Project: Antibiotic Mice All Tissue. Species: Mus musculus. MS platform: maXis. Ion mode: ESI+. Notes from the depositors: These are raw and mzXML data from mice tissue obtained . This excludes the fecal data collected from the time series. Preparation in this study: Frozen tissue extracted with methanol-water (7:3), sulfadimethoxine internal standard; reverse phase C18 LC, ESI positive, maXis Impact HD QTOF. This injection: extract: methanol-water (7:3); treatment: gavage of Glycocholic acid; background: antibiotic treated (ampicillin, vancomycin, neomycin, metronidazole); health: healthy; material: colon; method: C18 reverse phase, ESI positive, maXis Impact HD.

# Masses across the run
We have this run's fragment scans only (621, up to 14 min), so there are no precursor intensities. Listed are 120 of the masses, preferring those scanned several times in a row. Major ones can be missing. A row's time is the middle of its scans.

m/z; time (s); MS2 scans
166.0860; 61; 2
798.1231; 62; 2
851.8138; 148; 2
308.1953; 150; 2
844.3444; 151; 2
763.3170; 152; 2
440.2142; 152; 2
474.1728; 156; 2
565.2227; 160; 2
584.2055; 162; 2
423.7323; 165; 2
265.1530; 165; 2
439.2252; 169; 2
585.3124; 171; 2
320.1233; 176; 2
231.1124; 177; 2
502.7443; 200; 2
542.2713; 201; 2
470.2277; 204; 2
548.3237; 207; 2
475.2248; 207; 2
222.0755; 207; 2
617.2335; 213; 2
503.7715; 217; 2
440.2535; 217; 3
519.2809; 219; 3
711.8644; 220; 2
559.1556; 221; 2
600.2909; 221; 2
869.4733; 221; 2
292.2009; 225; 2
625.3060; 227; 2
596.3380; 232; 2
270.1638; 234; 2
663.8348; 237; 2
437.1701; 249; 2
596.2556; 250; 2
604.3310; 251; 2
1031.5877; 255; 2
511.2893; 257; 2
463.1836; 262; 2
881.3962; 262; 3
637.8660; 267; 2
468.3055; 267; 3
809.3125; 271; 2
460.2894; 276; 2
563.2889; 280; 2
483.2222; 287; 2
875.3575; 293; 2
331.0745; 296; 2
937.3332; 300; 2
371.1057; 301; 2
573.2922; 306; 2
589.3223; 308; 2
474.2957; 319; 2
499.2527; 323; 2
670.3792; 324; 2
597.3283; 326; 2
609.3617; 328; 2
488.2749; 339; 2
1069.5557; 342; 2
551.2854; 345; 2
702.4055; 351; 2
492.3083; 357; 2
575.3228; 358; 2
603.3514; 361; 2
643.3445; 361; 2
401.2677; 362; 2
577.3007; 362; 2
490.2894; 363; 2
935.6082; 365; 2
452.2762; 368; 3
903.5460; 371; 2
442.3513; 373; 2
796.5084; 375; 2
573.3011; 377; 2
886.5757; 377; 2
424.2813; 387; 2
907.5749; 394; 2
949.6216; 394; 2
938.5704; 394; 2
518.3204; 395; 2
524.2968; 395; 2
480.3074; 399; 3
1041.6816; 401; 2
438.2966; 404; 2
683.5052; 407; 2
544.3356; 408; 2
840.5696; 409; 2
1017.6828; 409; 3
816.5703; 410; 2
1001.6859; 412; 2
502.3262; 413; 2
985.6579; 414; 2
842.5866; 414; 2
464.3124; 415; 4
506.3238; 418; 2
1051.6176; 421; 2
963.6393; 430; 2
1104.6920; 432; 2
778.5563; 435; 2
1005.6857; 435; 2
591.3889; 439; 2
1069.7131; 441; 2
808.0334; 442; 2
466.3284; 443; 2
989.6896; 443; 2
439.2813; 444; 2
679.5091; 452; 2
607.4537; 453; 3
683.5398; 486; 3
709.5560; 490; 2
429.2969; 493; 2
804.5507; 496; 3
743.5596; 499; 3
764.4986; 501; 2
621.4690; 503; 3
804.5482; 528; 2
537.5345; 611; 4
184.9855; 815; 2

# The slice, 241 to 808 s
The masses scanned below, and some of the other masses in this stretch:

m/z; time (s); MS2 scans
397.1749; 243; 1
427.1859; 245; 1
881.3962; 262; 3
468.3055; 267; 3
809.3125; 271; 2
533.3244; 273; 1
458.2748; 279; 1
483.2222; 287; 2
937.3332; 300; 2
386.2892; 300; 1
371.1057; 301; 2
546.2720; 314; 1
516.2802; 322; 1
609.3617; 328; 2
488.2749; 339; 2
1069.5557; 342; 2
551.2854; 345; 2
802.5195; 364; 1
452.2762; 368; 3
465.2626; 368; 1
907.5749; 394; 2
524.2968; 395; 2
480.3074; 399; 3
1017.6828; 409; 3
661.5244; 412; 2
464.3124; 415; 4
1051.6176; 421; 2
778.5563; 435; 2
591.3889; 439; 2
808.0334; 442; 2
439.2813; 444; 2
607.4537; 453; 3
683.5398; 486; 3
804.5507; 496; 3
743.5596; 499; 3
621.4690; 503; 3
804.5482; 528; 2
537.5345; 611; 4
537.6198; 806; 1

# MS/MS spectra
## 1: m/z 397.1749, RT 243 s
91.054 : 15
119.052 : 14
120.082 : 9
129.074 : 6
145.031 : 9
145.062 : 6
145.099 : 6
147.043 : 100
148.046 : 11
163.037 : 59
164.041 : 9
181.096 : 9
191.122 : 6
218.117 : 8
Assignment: Likely formula C22H24N2O5 ([M+H]+, ion C22H25N2O5+).
Peaks: 91.054 C7H7+ | 147.043 C9H7O2+ | 181.096 C9H13N2O2+ | 218.117 C13H16NO2+
Ranked candidates for C22H24N2O5 [M+H]+: O=C(C=Cc1ccc(O)cc1)NCCCCNC(=O)C=Cc1ccc(O)c(O)c1 (0.38) | none of these (0.62)

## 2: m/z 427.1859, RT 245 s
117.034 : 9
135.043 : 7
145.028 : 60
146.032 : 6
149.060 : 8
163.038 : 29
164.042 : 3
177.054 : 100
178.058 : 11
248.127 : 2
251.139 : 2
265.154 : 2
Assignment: Level 3: related to the [M+H]+ ion of Feruloylputrescine, COc1cc(C=CC(=O)NCCCCN)ccc1O, with +C9H6O3 (+162.0317 Da). Likely C23H26N2O6, observed as [M+H]+. Probably a caffeoyl group added; the site is not known. The formula is firmer than the structure.
Peaks: 117.034 C8H5O+ | 135.043 C8H7O2+ | 145.028 C9H5O2+ | 149.060 C9H9O2+ | 177.054 C10H9O3+ | 248.127 C14H18NO3+ | 251.139 C13H19N2O3+ | 265.154 C14H21N2O3+

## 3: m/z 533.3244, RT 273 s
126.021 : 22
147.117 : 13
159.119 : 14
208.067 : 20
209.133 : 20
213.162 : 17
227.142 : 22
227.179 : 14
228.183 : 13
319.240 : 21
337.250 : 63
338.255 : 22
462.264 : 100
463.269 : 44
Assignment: Formula C26H45NO7S, ion [M+NH4]+. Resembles Taurocholic acid (CC(CCC(=O)NCCS(=O)(=O)O)C1CCC2C3C(O)CC4CC(O)CCC4(C)C3CC(O)C12C) but not peak for peak; possibly an isomer. Class: Steroids and steroid derivatives.
Peaks: 126.021 C2H8NO3S+ | 147.117 C11H15+ | 159.119 C9H19S+ | 209.133 C16H17+ | 213.162 C16H21+ | 227.142 C16H19O+ | 227.179 C17H23+

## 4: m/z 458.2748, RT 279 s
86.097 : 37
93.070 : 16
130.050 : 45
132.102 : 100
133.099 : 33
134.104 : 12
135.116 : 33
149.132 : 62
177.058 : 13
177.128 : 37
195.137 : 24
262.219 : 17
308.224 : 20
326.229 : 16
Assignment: By mass alone: 149.132 C11H17+, 135.116 C10H15+, 132.102 C6H14NO2+, 93.070 C7H9+, 86.097 C5H12N+.

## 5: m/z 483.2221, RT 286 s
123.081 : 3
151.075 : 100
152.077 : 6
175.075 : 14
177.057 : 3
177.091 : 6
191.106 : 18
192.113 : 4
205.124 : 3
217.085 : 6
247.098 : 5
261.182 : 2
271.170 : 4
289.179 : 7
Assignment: Likely formula C24H34O10 ([M+H]+, ion C24H35O10+).
Peaks: 151.075 C9H11O2+ | 175.075 C11H11O2+ | 177.091 C11H13O2+ | 191.106 C12H15O2+ | 217.085 C13H13O3+ | 271.170 C18H23O2+ | 289.179 C18H25O3+

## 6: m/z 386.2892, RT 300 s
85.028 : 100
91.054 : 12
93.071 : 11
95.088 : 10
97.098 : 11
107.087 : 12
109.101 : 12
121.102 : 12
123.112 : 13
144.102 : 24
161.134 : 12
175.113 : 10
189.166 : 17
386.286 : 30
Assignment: CAR 14:1;O, C21H39NO5, [M+H]+; acylcarnitine by its class-specific fragments.
Peaks: 85.028 C4H5O2+ | 91.054 C7H7+ | 109.101 C8H13+ | 144.102 C7H14NO2+ | 386.286 precursor

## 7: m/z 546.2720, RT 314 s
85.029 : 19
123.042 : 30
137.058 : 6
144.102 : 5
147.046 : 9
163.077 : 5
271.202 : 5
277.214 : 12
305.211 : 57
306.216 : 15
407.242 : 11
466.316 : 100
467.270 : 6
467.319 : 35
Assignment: Likely formula C26H43NO9S ([M+H]+, ion C26H44NO9S+).
Peaks: 85.029 C4H5O2+ | 144.102 C7H14NO2+ | 277.214 C18H29O2+ | 305.211 C19H29O3+ | 407.242 C23H35O6+ | 466.316 C26H44NO6+ (SO3 lost)
Ranked candidates for C26H43NO9S [M+H]+: C[N+](C)(C)CC(CC(=O)[O-])OC(=O)CCCCCCCCCCCCc1cc(O)cc(OS(=O)(=O)O)c1 (in silico) (0.22) | none of these (0.78)

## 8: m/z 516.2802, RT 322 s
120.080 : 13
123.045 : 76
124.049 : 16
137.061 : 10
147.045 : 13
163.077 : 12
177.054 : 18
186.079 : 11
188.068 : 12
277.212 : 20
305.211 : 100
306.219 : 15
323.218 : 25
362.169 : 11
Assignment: Ion formula probably C25H42NO10+. This scan alone may not settle the call.

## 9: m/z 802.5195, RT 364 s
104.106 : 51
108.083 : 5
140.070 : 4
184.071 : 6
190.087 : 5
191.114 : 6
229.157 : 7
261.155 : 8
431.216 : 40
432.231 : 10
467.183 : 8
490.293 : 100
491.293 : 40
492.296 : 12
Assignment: Ion formula probably C42H77NO11P+.
Peaks: 104.106 C5H14NO+ | 140.070 C7H10NO2+ | 229.157 C16H21O+ | 431.216 C21H36O7P+ | 490.293 C24H45NO7P+

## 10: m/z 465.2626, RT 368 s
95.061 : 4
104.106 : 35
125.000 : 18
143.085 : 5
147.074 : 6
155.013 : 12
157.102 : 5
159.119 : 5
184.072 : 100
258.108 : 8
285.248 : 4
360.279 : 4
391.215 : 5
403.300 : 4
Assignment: By mass alone: 157.102 C12H13+, 143.085 C11H11+, 104.106 C5H14NO+.

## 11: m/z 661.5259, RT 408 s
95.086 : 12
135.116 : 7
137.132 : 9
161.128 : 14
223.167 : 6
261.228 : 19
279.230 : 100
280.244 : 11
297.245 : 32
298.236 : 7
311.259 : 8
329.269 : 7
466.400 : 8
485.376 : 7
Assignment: Ion formula probably C36H74N2O6P+.
Peaks: 95.086 C7H11+ | 135.116 C10H15+ | 137.132 C10H17+ | 161.128 C7H17N2O2+ | 223.167 C14H23O2+ | 279.230 C18H31O2+ | 298.236 C17H32NO3+ | 466.400 C25H57NO4P+ | 485.376 C28H54O4P+

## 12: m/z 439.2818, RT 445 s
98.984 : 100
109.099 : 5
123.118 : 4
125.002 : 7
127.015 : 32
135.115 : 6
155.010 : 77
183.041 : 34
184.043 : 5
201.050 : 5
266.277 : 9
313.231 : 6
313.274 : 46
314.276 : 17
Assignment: Tentatively CCCCCCCCCCCCCCCC(=O)OCC(O)COP(=O)(O)OCC or a related isomer (C21H43O7P, [M+H]+). Class: Glycerophospholipids.
Peaks: 98.984 H4O4P+ | 127.015 C2H8O4P+ | 155.010 C3H8O5P+ | 183.041 C5H12O5P+ | 313.274 C19H37O3+

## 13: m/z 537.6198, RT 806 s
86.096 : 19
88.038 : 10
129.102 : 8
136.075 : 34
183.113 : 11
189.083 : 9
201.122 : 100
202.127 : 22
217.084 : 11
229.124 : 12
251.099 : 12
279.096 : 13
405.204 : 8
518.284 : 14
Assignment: By mass alone: 136.075 C8H10NO+, 88.038 C3H6NO2+, 86.096 C5H12N+.

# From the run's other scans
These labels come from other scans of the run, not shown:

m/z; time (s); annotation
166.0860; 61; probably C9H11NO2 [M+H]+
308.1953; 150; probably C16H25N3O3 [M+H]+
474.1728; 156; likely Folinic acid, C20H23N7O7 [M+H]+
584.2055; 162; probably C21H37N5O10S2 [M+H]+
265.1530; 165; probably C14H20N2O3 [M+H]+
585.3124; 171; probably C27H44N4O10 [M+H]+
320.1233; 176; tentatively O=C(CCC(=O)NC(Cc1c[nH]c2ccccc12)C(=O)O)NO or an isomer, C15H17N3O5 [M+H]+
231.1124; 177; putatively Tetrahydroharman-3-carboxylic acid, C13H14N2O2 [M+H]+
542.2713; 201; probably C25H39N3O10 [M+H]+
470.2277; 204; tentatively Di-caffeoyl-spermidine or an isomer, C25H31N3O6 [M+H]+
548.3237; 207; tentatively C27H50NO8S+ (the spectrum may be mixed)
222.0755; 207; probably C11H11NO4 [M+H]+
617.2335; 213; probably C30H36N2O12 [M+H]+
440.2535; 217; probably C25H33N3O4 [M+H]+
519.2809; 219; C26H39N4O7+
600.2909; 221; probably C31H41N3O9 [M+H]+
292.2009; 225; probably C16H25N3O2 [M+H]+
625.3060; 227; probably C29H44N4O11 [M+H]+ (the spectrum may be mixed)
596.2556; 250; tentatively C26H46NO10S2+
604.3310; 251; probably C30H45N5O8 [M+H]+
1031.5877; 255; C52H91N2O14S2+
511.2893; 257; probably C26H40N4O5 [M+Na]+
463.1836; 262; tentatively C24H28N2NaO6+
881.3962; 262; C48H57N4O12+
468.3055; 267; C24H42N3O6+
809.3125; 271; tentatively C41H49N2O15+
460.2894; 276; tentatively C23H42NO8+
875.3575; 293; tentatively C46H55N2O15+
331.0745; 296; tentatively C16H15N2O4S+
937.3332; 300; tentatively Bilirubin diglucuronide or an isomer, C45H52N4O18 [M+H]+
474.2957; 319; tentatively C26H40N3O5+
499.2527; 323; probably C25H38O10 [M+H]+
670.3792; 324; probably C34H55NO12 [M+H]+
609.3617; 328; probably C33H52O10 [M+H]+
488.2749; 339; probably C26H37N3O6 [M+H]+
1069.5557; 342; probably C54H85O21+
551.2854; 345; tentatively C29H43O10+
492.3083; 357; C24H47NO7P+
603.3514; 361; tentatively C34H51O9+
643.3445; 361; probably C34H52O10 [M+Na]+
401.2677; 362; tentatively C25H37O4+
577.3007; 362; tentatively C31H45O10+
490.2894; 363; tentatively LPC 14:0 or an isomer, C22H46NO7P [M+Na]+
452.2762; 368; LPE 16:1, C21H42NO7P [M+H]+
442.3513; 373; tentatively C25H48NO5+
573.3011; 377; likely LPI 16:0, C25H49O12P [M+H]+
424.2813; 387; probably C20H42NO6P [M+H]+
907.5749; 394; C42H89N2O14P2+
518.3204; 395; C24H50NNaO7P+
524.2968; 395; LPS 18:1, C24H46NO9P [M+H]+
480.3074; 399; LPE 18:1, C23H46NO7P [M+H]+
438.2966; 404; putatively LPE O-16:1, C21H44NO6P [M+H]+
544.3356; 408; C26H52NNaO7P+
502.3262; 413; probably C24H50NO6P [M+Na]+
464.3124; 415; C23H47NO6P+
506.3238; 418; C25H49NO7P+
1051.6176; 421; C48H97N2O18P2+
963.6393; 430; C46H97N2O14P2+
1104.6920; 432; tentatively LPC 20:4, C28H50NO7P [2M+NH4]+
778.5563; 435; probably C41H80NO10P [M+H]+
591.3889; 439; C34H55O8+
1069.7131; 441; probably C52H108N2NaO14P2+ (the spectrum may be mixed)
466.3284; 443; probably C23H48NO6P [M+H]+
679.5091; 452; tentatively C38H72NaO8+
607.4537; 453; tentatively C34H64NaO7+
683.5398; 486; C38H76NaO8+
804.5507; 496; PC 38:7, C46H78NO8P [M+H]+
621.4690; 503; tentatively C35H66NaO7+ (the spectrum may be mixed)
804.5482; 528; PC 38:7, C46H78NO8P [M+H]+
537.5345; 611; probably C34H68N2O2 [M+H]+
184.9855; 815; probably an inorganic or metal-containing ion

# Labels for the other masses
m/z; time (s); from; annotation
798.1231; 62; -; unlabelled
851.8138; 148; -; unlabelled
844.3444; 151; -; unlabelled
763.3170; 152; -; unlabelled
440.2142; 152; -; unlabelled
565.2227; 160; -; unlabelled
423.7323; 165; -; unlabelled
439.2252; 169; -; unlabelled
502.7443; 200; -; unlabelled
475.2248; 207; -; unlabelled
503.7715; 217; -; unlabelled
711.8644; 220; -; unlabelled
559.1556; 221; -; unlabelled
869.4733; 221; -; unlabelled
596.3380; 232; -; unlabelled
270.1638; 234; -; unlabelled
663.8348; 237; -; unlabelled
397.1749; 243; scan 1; probably C22H24N2O5 [M+H]+
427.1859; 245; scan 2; probably C23H26N2O6 [M+H]+
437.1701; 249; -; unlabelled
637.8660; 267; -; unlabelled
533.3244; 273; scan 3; tentatively Taurocholic acid or an isomer, C26H45NO7S [M+NH4]+
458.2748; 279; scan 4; unlabelled
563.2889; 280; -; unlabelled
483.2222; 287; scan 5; probably C24H34O10 [M+H]+
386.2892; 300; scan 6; CAR 14:1;O, C21H39NO5 [M+H]+
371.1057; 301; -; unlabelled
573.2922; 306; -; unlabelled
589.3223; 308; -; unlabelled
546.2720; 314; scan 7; probably C26H43NO9S [M+H]+
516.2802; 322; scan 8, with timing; probably [M+NH4]+ of the molecule that gives 499.2527 (C25H38O10)
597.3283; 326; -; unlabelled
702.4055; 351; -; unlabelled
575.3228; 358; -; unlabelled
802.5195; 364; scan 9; tentatively C42H77NO11P+
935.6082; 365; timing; probably [2M+H]+ of the molecule that gives 490.2894 (tentatively LPC 14:0 or an isomer)
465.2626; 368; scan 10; unlabelled
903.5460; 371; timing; probably [2M+H]+ of the molecule that gives 452.2762 (LPE 16:1)
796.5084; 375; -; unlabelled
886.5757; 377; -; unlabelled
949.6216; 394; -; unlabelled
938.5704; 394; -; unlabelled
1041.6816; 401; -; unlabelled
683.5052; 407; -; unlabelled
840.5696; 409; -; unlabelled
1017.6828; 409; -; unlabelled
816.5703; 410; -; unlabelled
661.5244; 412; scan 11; tentatively C36H74N2O6P+
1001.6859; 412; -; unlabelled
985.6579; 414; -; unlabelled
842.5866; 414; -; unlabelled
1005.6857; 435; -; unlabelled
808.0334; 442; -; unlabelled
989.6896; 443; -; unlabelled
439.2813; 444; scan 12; tentatively CCCCCCCCCCCCCCCC(=O)OCC(O)COP(=O)(O)OCC or an isomer, C21H43O7P [M+H]+
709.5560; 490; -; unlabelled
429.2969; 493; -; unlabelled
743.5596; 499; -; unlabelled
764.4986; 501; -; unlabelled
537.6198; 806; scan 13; unlabelled

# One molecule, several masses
- At 323 s, 2 masses probably come from one molecule, C25H38O10: 499.2527 [M+H]+ and 516.2802 [M+NH4]+.
- At 363 s, 2 masses probably come from one molecule, tentatively LPC 14:0 or an isomer (C22H46NO7P): 490.2894 [M+Na]+ and 935.6082 [2M+H]+.
- At 368 s, 2 masses probably come from one molecule, LPE 16:1 (C21H42NO7P): 452.2762 [M+H]+ and 903.5460 [2M+H]+.